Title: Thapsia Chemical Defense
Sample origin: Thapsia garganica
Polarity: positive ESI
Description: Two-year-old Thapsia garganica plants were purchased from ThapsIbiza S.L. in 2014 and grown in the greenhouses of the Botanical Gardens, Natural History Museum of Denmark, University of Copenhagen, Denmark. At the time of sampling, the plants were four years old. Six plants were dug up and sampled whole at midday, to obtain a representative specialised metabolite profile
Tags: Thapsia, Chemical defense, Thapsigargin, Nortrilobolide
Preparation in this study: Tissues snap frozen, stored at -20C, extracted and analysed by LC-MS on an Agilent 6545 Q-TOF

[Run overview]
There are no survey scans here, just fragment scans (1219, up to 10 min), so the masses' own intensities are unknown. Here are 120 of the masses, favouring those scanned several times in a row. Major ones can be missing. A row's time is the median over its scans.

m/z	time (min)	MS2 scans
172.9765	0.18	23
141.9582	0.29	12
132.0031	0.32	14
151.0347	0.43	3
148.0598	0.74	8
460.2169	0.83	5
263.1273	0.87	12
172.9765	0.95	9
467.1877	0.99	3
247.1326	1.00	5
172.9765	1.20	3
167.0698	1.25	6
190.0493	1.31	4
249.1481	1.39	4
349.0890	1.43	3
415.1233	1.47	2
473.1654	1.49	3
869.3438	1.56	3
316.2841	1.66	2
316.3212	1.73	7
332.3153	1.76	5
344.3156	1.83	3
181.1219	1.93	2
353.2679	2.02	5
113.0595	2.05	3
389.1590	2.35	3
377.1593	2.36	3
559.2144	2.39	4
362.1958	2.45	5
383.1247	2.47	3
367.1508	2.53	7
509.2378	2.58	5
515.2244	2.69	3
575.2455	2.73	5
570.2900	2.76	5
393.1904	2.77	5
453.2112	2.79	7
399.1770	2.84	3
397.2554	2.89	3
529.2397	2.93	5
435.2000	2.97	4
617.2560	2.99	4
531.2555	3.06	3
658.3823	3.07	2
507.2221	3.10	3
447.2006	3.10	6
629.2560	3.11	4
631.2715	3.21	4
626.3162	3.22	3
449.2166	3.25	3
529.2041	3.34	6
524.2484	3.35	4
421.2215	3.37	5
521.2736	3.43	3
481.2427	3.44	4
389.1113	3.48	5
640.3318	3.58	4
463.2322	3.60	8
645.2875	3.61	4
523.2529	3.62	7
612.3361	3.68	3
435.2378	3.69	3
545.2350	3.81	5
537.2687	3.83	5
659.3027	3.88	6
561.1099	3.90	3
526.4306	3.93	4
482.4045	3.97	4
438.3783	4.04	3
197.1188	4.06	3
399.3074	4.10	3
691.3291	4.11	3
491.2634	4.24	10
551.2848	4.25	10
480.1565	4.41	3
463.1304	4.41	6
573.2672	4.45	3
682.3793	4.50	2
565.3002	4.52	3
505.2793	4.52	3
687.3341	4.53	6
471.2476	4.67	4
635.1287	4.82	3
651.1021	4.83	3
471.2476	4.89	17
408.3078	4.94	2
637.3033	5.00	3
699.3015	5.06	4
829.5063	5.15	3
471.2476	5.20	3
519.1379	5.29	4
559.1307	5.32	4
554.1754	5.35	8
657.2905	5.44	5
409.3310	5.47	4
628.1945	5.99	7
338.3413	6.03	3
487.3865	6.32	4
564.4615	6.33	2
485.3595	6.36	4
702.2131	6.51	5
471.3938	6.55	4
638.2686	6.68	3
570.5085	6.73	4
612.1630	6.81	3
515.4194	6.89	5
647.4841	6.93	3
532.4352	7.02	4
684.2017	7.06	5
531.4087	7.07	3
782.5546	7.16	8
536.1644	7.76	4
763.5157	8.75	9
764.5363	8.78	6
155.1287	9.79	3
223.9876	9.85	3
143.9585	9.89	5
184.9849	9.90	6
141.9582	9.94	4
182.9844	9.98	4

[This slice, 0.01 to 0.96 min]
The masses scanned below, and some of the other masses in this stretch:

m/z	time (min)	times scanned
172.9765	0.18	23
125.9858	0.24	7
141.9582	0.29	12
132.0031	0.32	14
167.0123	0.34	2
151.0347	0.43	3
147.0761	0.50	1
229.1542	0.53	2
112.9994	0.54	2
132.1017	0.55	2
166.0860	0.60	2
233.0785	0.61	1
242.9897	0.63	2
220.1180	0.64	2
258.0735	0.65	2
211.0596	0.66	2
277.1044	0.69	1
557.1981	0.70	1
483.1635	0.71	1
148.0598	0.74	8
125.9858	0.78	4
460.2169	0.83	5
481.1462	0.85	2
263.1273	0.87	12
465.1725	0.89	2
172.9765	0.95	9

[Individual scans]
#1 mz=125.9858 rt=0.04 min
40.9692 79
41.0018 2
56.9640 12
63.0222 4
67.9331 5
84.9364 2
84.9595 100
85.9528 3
Reads as inorganic or metal-containing ion. Confidence 0.80.

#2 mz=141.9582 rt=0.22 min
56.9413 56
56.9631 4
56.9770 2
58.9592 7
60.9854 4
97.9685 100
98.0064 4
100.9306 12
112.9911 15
Reads as inorganic or metal-containing ion. Confidence 0.80.

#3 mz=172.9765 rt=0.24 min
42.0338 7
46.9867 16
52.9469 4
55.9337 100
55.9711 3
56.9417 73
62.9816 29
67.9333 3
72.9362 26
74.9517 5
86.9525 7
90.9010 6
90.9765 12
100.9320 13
Reads as inorganic or metal-containing ion. Confidence 0.80.

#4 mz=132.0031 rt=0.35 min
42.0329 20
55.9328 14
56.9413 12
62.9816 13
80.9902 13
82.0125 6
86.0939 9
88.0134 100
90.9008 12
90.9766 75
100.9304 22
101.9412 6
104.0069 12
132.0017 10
Probably not a sample metabolite as such: salt cluster ion, C3H4NO2Na2+. A better scan would help confirm this. Confidence 0.95.

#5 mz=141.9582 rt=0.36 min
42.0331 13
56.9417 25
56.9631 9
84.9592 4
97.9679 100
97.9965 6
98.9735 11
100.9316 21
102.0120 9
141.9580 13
Reads as inorganic or metal-containing ion. Confidence 0.80.

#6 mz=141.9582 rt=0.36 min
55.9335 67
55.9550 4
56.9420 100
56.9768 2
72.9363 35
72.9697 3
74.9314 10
Reads as inorganic or metal-containing ion. Confidence 0.80.

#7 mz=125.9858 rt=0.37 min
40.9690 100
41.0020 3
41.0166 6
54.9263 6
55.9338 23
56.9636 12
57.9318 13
Reads as inorganic or metal-containing ion. Confidence 0.80.

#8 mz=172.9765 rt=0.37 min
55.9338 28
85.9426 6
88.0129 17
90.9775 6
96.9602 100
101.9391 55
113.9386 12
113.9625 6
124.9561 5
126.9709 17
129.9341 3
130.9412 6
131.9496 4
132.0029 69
Reads as inorganic or metal-containing ion. Confidence 0.80.

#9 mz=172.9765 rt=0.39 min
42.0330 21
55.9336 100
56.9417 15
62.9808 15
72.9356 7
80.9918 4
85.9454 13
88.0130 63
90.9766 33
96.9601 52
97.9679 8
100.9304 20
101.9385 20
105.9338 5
Reads as inorganic or metal-containing ion. Confidence 0.80.

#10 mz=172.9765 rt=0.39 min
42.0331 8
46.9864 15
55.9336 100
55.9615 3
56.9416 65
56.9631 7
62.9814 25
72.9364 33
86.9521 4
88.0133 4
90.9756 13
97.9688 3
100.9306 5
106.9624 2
Reads as inorganic or metal-containing ion. Confidence 0.80.

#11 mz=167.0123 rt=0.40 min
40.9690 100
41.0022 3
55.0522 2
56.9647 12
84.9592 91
Reads as inorganic or metal-containing ion. Confidence 0.80.

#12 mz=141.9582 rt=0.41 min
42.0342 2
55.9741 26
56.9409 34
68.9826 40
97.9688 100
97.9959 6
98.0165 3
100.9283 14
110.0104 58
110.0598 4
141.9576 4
Reads as inorganic or metal-containing ion. Confidence 0.80.

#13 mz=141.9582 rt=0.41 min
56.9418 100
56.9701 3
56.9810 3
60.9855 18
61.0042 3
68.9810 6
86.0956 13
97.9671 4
Reads as inorganic or metal-containing ion. Confidence 0.80.

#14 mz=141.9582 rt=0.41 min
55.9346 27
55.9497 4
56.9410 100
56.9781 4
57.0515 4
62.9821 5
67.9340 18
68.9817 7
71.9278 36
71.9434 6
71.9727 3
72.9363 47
Reads as inorganic or metal-containing ion. Confidence 0.80.

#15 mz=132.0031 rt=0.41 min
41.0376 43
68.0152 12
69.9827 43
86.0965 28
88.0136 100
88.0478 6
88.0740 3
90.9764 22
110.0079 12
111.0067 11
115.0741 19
Probably not a sample metabolite as such: salt cluster ion, C3H4NO2Na2+. A better scan would help confirm this. Confidence 0.94.

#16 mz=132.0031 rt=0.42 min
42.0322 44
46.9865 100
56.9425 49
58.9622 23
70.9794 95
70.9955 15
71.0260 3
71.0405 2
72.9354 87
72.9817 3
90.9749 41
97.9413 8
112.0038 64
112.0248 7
Probably not a sample metabolite as such: salt cluster ion, C3H4NO2Na2+. A better scan would help confirm this. Confidence 0.94.

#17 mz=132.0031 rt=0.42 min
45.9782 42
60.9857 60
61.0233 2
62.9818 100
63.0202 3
Reads as inorganic or metal-containing ion. Confidence 0.80.

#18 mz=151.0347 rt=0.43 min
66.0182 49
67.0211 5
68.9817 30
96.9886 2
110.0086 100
Best ion formula, uncertain: C3H7N2O5+. Another ion of the same compound would help confirm this. Confidence 0.73.
Peak formulas, by exact mass: 110.0086 = CH4NO5+ (loss of C2H3N)

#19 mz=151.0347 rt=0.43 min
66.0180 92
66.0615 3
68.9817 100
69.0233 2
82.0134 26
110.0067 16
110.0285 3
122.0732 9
Best ion formula, uncertain: C3H7N2O5+. Another ion of the same compound would help confirm this. Confidence 0.70.

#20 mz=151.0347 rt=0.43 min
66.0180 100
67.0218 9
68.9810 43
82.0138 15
Best ion formula, uncertain: C3H7N2O5+. Another ion of the same compound would help confirm this. Confidence 0.67.

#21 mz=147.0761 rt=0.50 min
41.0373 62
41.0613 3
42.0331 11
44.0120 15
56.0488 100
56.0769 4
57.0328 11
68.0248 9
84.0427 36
[M+H]+ of C5H10N2O3, probably Glutamine, NC(=O)CCC(N)C(=O)O. Confidence 0.87.
Ranked candidates for C5H10N2O3 [M+H]+: Glutamine, NC(=O)CCC(N)C(=O)O: 87%; other: 13%
Peak formulas, by exact mass: 41.0373 = C3H5+ (loss of C2H6N2O3); 42.0331 = C2H4N+ (loss of C3H7NO3); 44.0120 = CH2NO+ (loss of C4H9NO2); 56.0488 = C3H6N+ (loss of C2H5NO3); 57.0328 = C3H5O+ (loss of C2H6N2O2)

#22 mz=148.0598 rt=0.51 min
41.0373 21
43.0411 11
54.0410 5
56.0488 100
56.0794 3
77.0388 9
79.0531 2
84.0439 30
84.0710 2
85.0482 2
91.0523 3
[M+H]+ of C5H9NO4, probably glutamic acid, NC(CCC(=O)O)C(=O)O. Confidence 0.90.
Ranked candidates for C5H9NO4 [M+H]+: glutamic acid, NC(CCC(=O)O)C(=O)O: 90%; other: 10%
Peak formulas, by exact mass: 41.0373 = C3H5+ (loss of C2H5NO4); 56.0488 = C3H6N+ (loss of C2H4O4); 84.0439 = C4H6NO+ (loss of CH2O2 + H2O)

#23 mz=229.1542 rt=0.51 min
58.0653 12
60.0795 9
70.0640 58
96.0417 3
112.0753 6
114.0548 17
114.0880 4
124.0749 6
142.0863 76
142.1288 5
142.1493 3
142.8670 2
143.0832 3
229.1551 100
[M]+ of C11H21N2O3; best candidate, uncertain: Tmap, CC(C(=O)N1CCCC1C(=O)[O-])[N+](C)(C)C. Confidence 0.69. Class: Carboxylic acids and derivatives.
Ranked candidates for C11H20N2O3 [M]+: Tmap, CC(C(=O)N1CCCC1C(=O)[O-])[N+](C)(C)C: 69%; other: 31%
Peak formulas, by exact mass: 58.0653 = C3H8N+ (loss of C8H13NO3); 60.0795 = C3H10N+ (loss of C8H11NO3); 70.0640 = C4H8N+ (loss of C7H13NO3); 112.0753 = C6H10NO+ (loss of C5H11NO2); 114.0548 = C5H8NO2+ (loss of C6H13NO); 124.0749 = C7H10NO+ (loss of C4H11NO2); 142.0863 = C7H12NO2+ (loss of C4H9NO); 229.1551 = C11H21N2O3+ precursor

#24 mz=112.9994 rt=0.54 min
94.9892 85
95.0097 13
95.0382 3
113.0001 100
[M+H]+ of CH5O4P, probably Methyl dihydrogen phosphate, COP(=O)(O)O. Confidence 0.79. Class: Organic phosphoric acids and derivatives.
Ranked candidates for CH5O4P [M+H]+: Methyl dihydrogen phosphate, COP(=O)(O)O: 79%; other: 21%
Peak formulas, by exact mass: 94.9892 = CH4O3P+ (loss of H2O); 113.0001 = CH6O4P+ precursor

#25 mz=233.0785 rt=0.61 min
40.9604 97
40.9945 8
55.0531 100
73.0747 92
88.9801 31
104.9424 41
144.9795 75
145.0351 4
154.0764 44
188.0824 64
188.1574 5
Low-mass fragments fit 73.0747 C3H9N2+, 55.0531 C4H7+. Formula: undetermined. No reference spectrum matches.

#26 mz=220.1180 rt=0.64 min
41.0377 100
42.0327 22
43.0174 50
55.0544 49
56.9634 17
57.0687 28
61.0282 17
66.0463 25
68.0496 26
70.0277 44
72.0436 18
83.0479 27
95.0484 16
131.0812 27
[M+H]+ of C9H17NO5, probably pantothenic acid, CC(C)(CO)C(O)C(=O)NCCC(=O)O. Confidence 0.77.
Ranked candidates for C9H17NO5 [M+H]+: pantothenic acid, CC(C)(CO)C(O)C(=O)NCCC(=O)O: 77%; 2-methoxy-4-nitroso-6-propyloxane-3,5-diol, CCCC1OC(OC)C(O)C(N=O)C1O: 6%; other: 17%
Peak formulas, by exact mass: 41.0377 = C3H5+ (loss of C6H13NO5); 42.0327 = C2H4N+ (loss of C7H14O5); 43.0174 = C2H3O+ (loss of C7H15NO4); 55.0544 = C4H7+ (loss of C5H11NO5); 57.0687 = C4H9+ (loss of C5H9NO5); 61.0282 = C2H5O2+ (loss of C7H13NO3); 68.0496 = C4H6N+ (loss of C5H12O5); 70.0277 = C3H4NO+ (loss of C6H14O4); 72.0436 = C3H6NO+ (loss of C6H12O4); 83.0479 = C5H7O+ (loss of C4H11NO4); 95.0484 = C6H7O+

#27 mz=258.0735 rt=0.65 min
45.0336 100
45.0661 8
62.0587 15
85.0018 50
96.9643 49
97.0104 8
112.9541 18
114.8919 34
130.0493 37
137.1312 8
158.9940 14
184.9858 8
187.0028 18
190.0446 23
Elutes with scan 26, and the two masses fit one molecule, C9H17NO5, as [M+H]+ there and [M+K]+ here. That would make the ion C9H17KNO5+.

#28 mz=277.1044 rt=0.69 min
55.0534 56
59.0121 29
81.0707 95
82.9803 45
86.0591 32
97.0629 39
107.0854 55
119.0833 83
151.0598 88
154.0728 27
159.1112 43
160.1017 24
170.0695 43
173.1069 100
Low-mass fragments fit 107.0854 C8H11+, 86.0591 C4H8NO+, 81.0707 C6H9+, 59.0121 C2H3O2+, 55.0534 C4H7+. Candidate ion formulas, none certain: C11H21N2O2S2+ 0.17. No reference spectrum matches.

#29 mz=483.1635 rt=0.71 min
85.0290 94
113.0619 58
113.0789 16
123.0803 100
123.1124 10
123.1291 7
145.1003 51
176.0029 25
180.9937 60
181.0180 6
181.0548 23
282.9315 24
Ion C21H32KO10+, likely [M+K]+ of C21H32O10; structure open. Another ion of the same compound would help confirm this. Confidence 0.74.
Peak formulas, by exact mass: 85.0290 = C4H5O2+; 123.0803 = C8H11O+; 145.1003 = C11H13+

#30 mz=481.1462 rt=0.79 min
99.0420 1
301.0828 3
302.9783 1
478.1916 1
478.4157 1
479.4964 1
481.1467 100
Composition C21H30KO10+; not identified further. Another ion of the same compound would help confirm this.

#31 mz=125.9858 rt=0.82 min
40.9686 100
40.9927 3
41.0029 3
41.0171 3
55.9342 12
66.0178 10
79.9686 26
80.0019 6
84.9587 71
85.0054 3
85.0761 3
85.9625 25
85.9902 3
Reads as inorganic or metal-containing ion. Confidence 0.80.

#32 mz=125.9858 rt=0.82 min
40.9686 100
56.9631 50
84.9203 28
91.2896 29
Reads as inorganic or metal-containing ion. A better scan would help confirm this. Confidence 0.68.

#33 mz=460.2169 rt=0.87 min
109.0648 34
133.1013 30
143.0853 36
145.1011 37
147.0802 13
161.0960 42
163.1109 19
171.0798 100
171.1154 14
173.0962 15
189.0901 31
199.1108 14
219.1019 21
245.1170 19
Ion C21H34NO10+, likely [M+NH4]+ of C21H30O10; structure open. Confidence 0.86.
Peak formulas, by exact mass: 109.0648 = C7H9O+; 133.1013 = C10H13+; 143.0853 = C11H11+; 145.1011 = C11H13+; 147.0802 = C10H11O+; 161.0960 = C11H13O+; 163.1109 = C11H15O+; 171.0798 = C12H11O+; 171.1154 = C13H15+; 173.0962 = C12H13O+; 189.0901 = C12H13O2+; 199.1108 = C14H15O+; 219.1019 = C13H15O3+; 245.1170 = C15H17O3+

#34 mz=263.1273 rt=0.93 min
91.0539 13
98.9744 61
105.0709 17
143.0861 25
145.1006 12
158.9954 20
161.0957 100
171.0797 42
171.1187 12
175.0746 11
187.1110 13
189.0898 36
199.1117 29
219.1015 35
Ion C15H19O4+, likely [M+H]+ of C15H18O4; structure open. Confidence 0.89.
Peak formulas, by exact mass: 91.0539 = C7H7+ (loss of C8H12O4); 143.0861 = C11H11+ (loss of C4H8O4); 145.1006 = C11H13+ (loss of C4H6O4); 161.0957 = C11H13O+ (loss of C4H6O3); 171.0797 = C12H11O+ (loss of C3H8O3); 175.0746 = C11H11O2+ (loss of C4H8O2); 187.1110 = C13H15O+ (loss of C2H4O3); 189.0898 = C12H13O2+ (loss of C3H6O2); 199.1117 = C14H15O+ (loss of CH2O2 + H2O); 219.1015 = C13H15O3+ (loss of C2H4O)

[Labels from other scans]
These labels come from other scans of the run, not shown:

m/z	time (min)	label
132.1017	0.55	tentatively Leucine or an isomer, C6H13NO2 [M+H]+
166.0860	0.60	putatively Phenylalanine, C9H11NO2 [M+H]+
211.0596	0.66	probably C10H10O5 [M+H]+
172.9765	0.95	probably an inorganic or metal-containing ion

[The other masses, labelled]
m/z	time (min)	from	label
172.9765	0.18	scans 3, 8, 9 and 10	probably an inorganic or metal-containing ion
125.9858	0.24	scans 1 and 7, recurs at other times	probably an inorganic or metal-containing ion (perhaps background, or a peak's tail)
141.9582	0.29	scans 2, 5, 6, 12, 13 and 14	probably an inorganic or metal-containing ion
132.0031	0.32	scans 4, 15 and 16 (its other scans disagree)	probably a salt cluster ion
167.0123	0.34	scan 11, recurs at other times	probably an inorganic or metal-containing ion (perhaps background, or a peak's tail)
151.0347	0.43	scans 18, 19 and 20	tentatively C3H7N2O5+
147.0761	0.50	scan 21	likely Glutamine, C5H10N2O3 [M+H]+
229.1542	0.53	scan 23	tentatively Tmap, C11H21N2O3 [M]+
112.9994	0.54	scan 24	likely Methyl dihydrogen phosphate, CH5O4P [M+H]+
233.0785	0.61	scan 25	unknown
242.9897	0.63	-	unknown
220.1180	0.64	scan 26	likely pantothenic acid, C9H17NO5 [M+H]+
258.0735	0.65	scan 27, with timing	probably [M+K]+ of the molecule that gives 220.1180 (likely pantothenic acid)
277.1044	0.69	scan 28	unknown
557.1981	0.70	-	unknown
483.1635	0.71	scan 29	probably C21H32O10 [M+K]+
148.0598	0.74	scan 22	likely glutamic acid, C5H9NO4 [M+H]+
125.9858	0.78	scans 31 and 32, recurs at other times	probably an inorganic or metal-containing ion (perhaps background, or a peak's tail)
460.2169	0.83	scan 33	probably C21H30O10 [M+NH4]+
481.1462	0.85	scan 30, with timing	probably [M+K]+ of the molecule that gives 460.2169 (C21H30O10)
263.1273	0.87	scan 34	probably C15H18O4 [M+H]+
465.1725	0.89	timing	probably [M+Na]+ of the molecule that gives 460.2169 (C21H30O10)

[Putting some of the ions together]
- At 0.64 min, 2 masses probably come from one molecule, likely pantothenic acid (C9H17NO5): 220.1180 [M+H]+ and 258.0735 [M+K]+.
- At 0.83 min, 3 masses probably come from one molecule, C21H30O10: 460.2169 [M+NH4]+, 465.1725 [M+Na]+ and 481.1462 [M+K]+.